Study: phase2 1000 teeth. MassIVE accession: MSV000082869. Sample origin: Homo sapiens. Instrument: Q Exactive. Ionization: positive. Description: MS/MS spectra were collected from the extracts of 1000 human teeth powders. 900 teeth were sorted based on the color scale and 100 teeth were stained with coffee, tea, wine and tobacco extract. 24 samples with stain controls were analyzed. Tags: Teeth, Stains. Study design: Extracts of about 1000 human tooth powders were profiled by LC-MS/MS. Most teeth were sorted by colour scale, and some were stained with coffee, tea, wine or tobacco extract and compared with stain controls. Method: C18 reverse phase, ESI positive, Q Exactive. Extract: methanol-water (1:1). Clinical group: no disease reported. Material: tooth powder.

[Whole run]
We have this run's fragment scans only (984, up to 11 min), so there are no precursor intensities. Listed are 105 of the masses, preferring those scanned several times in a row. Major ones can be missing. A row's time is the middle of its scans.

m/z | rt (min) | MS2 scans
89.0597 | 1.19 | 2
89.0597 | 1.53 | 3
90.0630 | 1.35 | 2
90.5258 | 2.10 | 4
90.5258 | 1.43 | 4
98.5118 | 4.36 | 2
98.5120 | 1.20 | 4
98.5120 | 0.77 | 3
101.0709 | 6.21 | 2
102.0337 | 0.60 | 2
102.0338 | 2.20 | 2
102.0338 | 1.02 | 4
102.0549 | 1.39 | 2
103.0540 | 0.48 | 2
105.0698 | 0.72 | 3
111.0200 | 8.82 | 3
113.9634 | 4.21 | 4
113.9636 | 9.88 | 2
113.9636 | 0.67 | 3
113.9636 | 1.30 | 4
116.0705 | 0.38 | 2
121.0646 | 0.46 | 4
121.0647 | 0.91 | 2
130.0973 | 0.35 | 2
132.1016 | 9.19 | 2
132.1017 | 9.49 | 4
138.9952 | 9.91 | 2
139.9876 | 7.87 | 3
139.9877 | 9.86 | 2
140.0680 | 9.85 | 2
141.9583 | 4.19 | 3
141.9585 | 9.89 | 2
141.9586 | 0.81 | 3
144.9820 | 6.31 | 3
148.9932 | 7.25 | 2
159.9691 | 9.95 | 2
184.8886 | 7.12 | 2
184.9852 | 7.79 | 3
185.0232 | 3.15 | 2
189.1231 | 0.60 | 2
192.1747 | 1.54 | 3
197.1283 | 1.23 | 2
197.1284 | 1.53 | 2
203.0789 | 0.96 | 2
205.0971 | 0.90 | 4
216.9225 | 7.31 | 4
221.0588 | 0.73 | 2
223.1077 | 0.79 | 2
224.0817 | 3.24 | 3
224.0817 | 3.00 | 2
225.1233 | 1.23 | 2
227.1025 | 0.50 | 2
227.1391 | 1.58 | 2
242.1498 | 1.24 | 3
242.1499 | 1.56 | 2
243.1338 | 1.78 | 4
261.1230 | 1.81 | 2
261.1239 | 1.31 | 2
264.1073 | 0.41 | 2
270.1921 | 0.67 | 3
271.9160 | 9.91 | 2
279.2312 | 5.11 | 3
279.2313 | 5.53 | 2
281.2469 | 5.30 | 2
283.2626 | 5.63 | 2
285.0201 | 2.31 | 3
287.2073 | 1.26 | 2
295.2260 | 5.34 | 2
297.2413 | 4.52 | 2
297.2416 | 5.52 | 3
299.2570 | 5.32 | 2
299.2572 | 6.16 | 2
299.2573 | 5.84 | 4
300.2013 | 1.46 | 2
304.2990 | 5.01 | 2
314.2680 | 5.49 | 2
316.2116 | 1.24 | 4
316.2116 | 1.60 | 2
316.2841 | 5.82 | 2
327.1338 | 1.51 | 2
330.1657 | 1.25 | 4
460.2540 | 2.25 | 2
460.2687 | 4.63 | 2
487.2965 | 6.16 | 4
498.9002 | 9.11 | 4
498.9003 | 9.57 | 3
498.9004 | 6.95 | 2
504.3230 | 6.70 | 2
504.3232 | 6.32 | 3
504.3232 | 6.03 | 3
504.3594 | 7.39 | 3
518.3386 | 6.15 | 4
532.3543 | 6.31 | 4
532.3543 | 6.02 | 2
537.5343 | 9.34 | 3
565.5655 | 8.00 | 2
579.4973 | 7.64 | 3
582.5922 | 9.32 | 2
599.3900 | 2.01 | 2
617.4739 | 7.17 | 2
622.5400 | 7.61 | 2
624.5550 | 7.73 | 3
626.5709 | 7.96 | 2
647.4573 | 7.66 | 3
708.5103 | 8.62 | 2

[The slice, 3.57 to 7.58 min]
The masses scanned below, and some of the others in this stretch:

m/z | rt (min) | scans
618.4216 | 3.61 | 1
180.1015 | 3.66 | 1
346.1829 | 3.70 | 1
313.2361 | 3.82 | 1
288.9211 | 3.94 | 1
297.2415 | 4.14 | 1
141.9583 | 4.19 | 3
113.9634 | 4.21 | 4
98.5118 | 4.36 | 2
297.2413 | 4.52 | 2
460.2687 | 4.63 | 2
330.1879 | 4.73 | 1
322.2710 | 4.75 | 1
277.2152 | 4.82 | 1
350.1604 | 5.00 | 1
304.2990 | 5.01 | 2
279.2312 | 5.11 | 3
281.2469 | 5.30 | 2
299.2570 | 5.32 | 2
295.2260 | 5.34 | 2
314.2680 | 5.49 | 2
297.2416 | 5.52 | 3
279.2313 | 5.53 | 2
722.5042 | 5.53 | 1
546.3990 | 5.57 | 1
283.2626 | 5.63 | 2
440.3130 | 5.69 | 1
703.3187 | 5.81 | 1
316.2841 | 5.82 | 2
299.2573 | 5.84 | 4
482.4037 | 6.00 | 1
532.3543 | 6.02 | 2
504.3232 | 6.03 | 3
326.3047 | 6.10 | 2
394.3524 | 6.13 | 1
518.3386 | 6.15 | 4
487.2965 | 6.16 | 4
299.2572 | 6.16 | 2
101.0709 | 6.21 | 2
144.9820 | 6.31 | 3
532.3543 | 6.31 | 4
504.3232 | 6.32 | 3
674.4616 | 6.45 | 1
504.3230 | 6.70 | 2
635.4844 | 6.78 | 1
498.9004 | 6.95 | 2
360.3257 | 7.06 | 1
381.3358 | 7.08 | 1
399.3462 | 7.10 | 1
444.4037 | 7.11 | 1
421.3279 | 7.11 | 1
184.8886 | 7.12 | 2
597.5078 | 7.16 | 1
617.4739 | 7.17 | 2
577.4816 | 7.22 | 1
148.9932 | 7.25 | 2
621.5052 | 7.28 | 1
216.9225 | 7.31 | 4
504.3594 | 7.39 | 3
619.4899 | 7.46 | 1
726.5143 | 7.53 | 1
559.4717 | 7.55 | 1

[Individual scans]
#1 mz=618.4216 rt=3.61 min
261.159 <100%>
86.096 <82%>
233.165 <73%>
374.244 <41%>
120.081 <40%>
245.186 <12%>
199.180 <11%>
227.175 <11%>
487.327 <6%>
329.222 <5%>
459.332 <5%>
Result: [M+H]+ of C33H55N5O6; a weak lead is CC(C)CC(N)C(=O)NC(Cc1ccccc1)C(=O)NC(CC(C)C)C(=O)NC(CC(C)C)C(=O)NC(CC(C)C)C(=O)O or something close to it. (p = 0.51).
Peak assignments:
86.096 C5H12N+
120.081 C8H10N+
199.180 C11H23N2O+
227.175 C12H23N2O2+
233.165 C14H21N2O+
245.186 C12H25N2O3+
261.159 C15H21N2O2+
329.222 C20H29N2O2+
374.244 C21H32N3O3+
459.332 C26H43N4O3+
487.327 C27H43N4O4+

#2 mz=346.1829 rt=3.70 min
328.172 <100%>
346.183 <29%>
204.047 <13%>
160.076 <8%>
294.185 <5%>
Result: Tentative composition C20H28NO2S+. (p = 0.79).
Peak assignments:
160.076 C10H10NO+
204.047 C11H10NOS+
294.185 C20H24NO+
328.172 C20H26NOS+
346.183 C20H28NO2S+ precursor

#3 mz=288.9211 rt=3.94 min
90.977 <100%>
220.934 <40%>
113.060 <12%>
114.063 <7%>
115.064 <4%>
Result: Likely inorganic or metal-containing ion. (p = 0.65)

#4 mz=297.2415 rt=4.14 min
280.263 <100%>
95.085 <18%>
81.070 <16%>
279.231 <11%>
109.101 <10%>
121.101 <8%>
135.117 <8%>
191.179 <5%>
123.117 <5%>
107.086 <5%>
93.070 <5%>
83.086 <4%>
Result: Ion formula C18H33O3+; adduct and structure open.

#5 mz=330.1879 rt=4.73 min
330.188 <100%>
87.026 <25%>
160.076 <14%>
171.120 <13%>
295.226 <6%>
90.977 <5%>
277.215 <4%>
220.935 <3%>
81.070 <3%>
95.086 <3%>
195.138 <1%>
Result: Candidate ion formulas, none certain: C20H28NOS+, score 0.41. Low-mass fragments fit 95.086 C7H11+, 81.070 C6H9+.

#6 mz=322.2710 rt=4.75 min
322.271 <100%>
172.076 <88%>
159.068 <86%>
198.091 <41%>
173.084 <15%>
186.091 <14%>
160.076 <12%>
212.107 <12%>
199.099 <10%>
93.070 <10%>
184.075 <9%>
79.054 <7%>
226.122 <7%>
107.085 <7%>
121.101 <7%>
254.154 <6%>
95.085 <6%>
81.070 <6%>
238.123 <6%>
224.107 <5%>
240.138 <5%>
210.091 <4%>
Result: Ion formula C18H37NNaO2+; adduct and structure open. Another ion of the same compound would help confirm this.

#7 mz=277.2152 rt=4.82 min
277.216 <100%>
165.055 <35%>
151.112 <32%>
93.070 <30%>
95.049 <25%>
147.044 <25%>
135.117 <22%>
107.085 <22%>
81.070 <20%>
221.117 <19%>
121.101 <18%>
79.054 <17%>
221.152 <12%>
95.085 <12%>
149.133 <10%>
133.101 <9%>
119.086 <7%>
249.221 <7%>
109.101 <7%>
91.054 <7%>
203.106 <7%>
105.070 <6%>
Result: Ion formula C18H29O2+; adduct and structure open. Possibly formed in the source. (p = 1.00).
Peak assignments:
79.054 C6H7+
81.070 C6H9+
91.054 C7H7+
93.070 C7H9+
95.049 C6H7O+
95.085 C7H11+
105.070 C8H9+
107.085 C8H11+
109.101 C8H13+
119.086 C9H11+
121.101 C9H13+
133.101 C10H13+
135.117 C10H15+
149.133 C11H17+
151.112 C10H15O+
249.221 C17H29O+
277.216 C18H29O2+ precursor

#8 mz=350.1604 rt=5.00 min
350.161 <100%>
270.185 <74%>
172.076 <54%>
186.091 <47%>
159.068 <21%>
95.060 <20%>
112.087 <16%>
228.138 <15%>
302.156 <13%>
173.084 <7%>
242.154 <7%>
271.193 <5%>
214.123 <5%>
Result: Candidate ion formulas, none certain: C18H24NO6+, score 0.12. Neutral losses: CH4S to 302.156. Low-mass fragments fit 112.087 C5H10N3+, 95.060 C5H7N2+.

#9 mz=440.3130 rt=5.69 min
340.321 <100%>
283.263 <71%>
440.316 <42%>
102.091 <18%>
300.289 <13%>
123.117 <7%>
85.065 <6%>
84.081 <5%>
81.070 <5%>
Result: Likely formula C26H43NO3 ([M+Na]+, ion C26H43NNaO3+). (p = 0.76). Class: Phenols. Another ion of the same compound would help confirm this.
Peak assignments:
81.070 C6H9+
84.081 C5H10N+
85.065 C5H9O+
102.091 C5H12NO+
123.117 C9H15+
283.263 C18H35O2+
300.289 C18H38NO2+
440.316 C26H43NNaO3+ precursor

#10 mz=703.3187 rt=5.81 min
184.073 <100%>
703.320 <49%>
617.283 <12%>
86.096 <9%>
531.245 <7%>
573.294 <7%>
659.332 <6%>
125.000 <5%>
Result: Candidate ion formulas, none certain: C37H48N2NaO10+, score 0.17. Low-mass fragments fit 86.096 C5H12N+.

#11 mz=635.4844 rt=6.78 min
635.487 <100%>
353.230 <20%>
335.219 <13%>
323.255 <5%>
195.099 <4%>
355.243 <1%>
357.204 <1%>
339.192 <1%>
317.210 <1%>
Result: Likely formula C36H68O7 ([M+Na]+, ion C36H68NaO7+). (p = 0.72).
Peak assignments:
195.099 C9H16NaO3+
317.210 C18H30NaO3+
323.255 C18H36NaO3+
335.219 C18H32NaO4+
353.230 C18H34NaO5+
635.487 C36H68NaO7+ precursor

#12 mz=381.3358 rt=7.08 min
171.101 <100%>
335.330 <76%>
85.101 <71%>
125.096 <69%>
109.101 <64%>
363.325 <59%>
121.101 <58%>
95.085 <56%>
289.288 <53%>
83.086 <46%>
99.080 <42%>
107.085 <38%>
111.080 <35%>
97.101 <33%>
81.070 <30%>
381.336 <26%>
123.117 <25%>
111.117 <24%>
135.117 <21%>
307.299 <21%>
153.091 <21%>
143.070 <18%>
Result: Ion formula C24H45O3+; adduct and structure open. (p = 0.98).
Peak assignments:
81.070 C6H9+
83.086 C6H11+
85.101 C6H13+
95.085 C7H11+
97.101 C7H13+
99.080 C6H11O+
107.085 C8H11+
109.101 C8H13+
111.080 C7H11O+
111.117 C8H15+
121.101 C9H13+
123.117 C9H15+
125.096 C8H13O+
135.117 C10H15+
143.070 C7H11O3+
153.091 C9H13O2+
171.101 C9H15O3+
289.288 C21H37+
307.299 C21H39O+
335.330 C23H43O+
363.325 C24H43O2+
381.336 C24H45O3+ precursor

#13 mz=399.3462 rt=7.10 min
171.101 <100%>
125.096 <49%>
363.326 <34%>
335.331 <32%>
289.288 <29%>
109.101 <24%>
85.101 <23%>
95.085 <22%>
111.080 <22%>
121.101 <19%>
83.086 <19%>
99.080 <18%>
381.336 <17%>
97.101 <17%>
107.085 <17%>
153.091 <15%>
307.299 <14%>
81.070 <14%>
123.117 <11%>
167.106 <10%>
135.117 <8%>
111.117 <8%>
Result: Likely formula C24H46O4 ([M+H]+, ion C24H47O4+). (p = 0.95).
Peak assignments:
81.070 C6H9+
83.086 C6H11+
85.101 C6H13+
95.085 C7H11+
97.101 C7H13+
99.080 C6H11O+
107.085 C8H11+
109.101 C8H13+
111.080 C7H11O+
111.117 C8H15+
121.101 C9H13+
123.117 C9H15+
125.096 C8H13O+
135.117 C10H15+
153.091 C9H13O2+
167.106 C10H15O2+
171.101 C9H15O3+
289.288 C21H37+
307.299 C21H39O+
335.331 C23H43O+
363.326 C24H43O2+
381.336 C24H45O3+

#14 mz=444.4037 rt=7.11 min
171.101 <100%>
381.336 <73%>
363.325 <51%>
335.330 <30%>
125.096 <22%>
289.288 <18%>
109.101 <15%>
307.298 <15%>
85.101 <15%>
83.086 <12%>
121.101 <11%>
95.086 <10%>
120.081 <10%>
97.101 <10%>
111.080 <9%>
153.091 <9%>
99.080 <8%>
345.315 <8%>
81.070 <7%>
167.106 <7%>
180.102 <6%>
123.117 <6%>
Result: Likely formula C26H50O4 ([M+NH4]+, ion C26H54NO4+). (p = 0.98).
Peak assignments:
81.070 C6H9+
83.086 C6H11+
85.101 C6H13+
95.086 C7H11+
97.101 C7H13+
99.080 C6H11O+
109.101 C8H13+
111.080 C7H11O+
121.101 C9H13+
123.117 C9H15+
125.096 C8H13O+
153.091 C9H13O2+
167.106 C10H15O2+
171.101 C9H15O3+
335.330 C23H43O+
345.315 C24H41O+
363.325 C24H43O2+
381.336 C24H45O3+

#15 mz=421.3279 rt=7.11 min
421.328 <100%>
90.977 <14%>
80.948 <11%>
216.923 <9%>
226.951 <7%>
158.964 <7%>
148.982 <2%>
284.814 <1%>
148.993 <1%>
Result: Appears at about the same time as scan 13, and the two masses fit one molecule, C24H46O4, as [M+H]+ there and [M+Na]+ here. The ion is then C24H46NaO4+.

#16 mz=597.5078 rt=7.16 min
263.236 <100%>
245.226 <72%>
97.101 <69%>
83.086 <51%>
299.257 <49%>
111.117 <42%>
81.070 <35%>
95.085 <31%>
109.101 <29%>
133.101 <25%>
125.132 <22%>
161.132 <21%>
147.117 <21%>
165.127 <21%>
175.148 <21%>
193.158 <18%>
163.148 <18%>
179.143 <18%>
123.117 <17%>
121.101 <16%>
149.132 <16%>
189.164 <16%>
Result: Ion formula C36H69O6+; adduct and structure open. (p = 0.92). Class: Fatty Acyls.
Peak assignments:
81.070 C6H9+
83.086 C6H11+
95.085 C7H11+
97.101 C7H13+
109.101 C8H13+
111.117 C8H15+
121.101 C9H13+
123.117 C9H15+
125.132 C9H17+
133.101 C10H13+
147.117 C11H15+
149.132 C11H17+
161.132 C12H17+
163.148 C12H19+
165.127 C11H17O+
175.148 C13H19+
179.143 C12H19O+
189.164 C14H21+
193.158 C13H21O+
245.226 C18H29+
263.236 C18H31O+
299.257 C18H35O3+

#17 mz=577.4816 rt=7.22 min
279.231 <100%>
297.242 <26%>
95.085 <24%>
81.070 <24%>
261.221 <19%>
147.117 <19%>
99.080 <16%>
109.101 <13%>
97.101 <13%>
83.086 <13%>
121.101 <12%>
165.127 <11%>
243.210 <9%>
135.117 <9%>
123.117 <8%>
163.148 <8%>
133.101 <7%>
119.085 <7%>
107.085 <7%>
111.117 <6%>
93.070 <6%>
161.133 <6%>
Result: Tentative composition C36H65O5+. (p = 0.90).
Peak assignments:
81.070 C6H9+
83.086 C6H11+
93.070 C7H9+
95.085 C7H11+
97.101 C7H13+
99.080 C6H11O+
107.085 C8H11+
109.101 C8H13+
111.117 C8H15+
119.085 C9H11+
121.101 C9H13+
123.117 C9H15+
133.101 C10H13+
135.117 C10H15+
147.117 C11H15+
161.133 C12H17+
163.148 C12H19+
165.127 C11H17O+
243.210 C18H27+
261.221 C18H29O+
279.231 C18H31O2+
297.242 C18H33O3+

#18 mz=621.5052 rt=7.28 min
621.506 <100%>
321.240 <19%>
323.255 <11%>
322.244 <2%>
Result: Tentative composition C36H70NaO6+. (p = 0.76). Class: Fatty Acyls.
Peak assignments:
321.240 C18H34NaO3+
323.255 C18H36NaO3+
621.506 C36H70NaO6+ precursor

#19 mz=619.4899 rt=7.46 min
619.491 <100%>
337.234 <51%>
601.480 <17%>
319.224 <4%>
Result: Ion formula C36H68NaO6+; adduct and structure open. (p = 0.98).
Peak assignments:
319.224 C18H32NaO3+
337.234 C18H34NaO4+
601.480 C36H66NaO5+
619.491 C36H68NaO6+ precursor

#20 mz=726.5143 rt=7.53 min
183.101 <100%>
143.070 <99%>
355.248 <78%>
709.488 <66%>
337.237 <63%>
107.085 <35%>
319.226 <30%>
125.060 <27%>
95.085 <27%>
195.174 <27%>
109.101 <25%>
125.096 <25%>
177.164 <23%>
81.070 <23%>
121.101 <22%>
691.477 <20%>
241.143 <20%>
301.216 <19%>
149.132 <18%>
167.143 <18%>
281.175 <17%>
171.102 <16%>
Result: Ion formula C40H72NO10+; adduct and structure open. (p = 0.98).
Peak assignments:
81.070 C6H9+
95.085 C7H11+
107.085 C8H11+
109.101 C8H13+
121.101 C9H13+
125.060 C7H9O2+
125.096 C8H13O+
143.070 C7H11O3+
149.132 C11H17+
167.143 C11H19O+
171.102 C9H15O3+
177.164 C13H21+
183.101 C10H15O3+
195.174 C13H23O+
241.143 C13H21O4+
281.175 C16H25O4+
301.216 C20H29O2+
319.226 C20H31O3+
337.237 C20H33O4+
355.248 C20H35O5+
691.477 C40H67O9+
709.488 C40H69O10+

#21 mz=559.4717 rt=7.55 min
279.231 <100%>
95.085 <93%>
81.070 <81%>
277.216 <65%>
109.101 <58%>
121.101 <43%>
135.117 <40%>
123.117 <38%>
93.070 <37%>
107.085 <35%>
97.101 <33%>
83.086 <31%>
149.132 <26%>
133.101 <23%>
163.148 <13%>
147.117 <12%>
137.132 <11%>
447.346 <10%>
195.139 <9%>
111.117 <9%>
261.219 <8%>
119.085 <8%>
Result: Ion formula C36H63O4+; adduct and structure open. (p = 0.98). Class: Fatty Acyls.
Peak assignments:
81.070 C6H9+
83.086 C6H11+
93.070 C7H9+
95.085 C7H11+
97.101 C7H13+
107.085 C8H11+
109.101 C8H13+
111.117 C8H15+
119.085 C9H11+
121.101 C9H13+
123.117 C9H15+
133.101 C10H13+
135.117 C10H15+
137.132 C10H17+
147.117 C11H15+
149.132 C11H17+
163.148 C12H19+
195.139 C12H19O2+
277.216 C18H29O2+
279.231 C18H31O2+
447.346 C28H47O4+

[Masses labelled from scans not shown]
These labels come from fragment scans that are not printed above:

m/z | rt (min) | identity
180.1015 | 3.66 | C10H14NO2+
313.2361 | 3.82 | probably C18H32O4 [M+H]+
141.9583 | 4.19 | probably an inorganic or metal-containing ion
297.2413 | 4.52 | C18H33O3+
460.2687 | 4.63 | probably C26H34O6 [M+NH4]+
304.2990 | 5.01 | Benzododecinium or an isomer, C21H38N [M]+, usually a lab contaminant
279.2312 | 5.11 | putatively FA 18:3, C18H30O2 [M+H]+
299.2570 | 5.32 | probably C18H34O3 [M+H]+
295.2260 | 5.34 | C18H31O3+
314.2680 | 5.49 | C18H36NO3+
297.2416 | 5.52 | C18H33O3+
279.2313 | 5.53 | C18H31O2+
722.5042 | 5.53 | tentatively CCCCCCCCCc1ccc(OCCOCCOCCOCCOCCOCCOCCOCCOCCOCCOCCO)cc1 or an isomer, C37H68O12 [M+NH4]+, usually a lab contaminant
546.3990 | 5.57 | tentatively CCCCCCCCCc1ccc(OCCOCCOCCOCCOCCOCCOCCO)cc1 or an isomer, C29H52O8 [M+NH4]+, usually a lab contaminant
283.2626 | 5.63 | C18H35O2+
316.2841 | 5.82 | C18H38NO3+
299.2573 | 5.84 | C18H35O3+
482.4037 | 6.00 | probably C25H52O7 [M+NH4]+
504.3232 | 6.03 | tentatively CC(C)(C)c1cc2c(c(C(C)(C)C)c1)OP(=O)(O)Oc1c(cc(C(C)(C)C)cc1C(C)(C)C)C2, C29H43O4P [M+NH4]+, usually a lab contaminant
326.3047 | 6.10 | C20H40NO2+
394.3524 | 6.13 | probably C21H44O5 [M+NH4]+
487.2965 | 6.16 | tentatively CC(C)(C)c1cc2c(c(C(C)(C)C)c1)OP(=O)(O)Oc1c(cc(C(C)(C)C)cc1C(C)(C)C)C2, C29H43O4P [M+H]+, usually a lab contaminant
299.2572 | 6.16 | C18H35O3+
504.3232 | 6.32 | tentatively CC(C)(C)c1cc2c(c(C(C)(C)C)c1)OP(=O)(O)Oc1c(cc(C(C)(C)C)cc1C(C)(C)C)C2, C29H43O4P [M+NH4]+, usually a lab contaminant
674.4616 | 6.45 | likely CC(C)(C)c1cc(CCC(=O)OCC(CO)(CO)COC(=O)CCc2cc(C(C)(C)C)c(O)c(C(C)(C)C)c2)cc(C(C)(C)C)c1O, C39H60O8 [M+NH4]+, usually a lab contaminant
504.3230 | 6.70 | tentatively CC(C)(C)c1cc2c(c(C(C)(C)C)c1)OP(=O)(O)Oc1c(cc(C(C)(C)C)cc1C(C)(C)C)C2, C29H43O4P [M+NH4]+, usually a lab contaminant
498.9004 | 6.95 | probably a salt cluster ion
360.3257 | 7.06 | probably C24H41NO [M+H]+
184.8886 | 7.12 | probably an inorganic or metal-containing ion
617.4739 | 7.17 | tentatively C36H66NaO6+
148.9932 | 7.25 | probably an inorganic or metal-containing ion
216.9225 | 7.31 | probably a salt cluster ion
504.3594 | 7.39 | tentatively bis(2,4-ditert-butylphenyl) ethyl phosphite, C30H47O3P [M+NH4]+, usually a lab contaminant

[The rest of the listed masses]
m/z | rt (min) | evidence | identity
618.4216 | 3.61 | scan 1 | tentatively CC(C)CC(N)C(=O)NC(Cc1ccccc1)C(=O)NC(CC(C)C)C(=O)NC(CC(C)C)C(=O)NC(CC(C)C)C(=O)O or an isomer, C33H55N5O6 [M+H]+
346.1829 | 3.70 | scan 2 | tentatively C20H28NO2S+
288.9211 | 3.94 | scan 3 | probably an inorganic or metal-containing ion
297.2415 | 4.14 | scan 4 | probably C18H33O3+
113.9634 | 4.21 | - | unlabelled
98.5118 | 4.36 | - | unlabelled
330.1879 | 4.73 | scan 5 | unlabelled
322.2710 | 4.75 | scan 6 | probably C18H37NNaO2+
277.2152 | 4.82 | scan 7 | C18H29O2+
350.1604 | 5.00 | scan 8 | unlabelled
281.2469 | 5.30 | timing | probably [M+H-H2O]+ of the molecule that gives 299.2570 (C18H34O3)
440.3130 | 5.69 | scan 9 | probably C26H43NO3 [M+Na]+
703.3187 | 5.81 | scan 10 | unlabelled
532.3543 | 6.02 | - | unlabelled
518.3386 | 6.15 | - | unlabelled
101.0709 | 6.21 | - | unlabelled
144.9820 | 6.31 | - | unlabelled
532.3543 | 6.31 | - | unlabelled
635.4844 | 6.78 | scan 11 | probably C36H68O7 [M+Na]+
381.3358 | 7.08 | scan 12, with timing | probably [M+H-H2O]+ of the molecule that gives 399.3462 (C24H46O4)
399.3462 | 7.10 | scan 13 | probably C24H46O4 [M+H]+
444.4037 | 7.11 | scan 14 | probably C26H50O4 [M+NH4]+
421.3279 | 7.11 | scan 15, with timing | probably [M+Na]+ of the molecule that gives 399.3462 (C24H46O4)
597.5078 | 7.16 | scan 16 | C36H69O6+
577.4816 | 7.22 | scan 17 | tentatively C36H65O5+
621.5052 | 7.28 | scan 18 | tentatively C36H70NaO6+
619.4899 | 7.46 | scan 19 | C36H68NaO6+
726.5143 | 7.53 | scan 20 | C40H72NO10+
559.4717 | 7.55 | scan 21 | C36H63O4+

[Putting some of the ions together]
- At 5.32 min, 2 masses probably come from one molecule, C18H34O3: 299.2570 [M+H]+ and 281.2469 [M+H-H2O]+.
- At 7.10 min, 3 masses probably come from one molecule, C24H46O4: 399.3462 [M+H]+, 421.3279 [M+Na]+ and 381.3358 [M+H-H2O]+.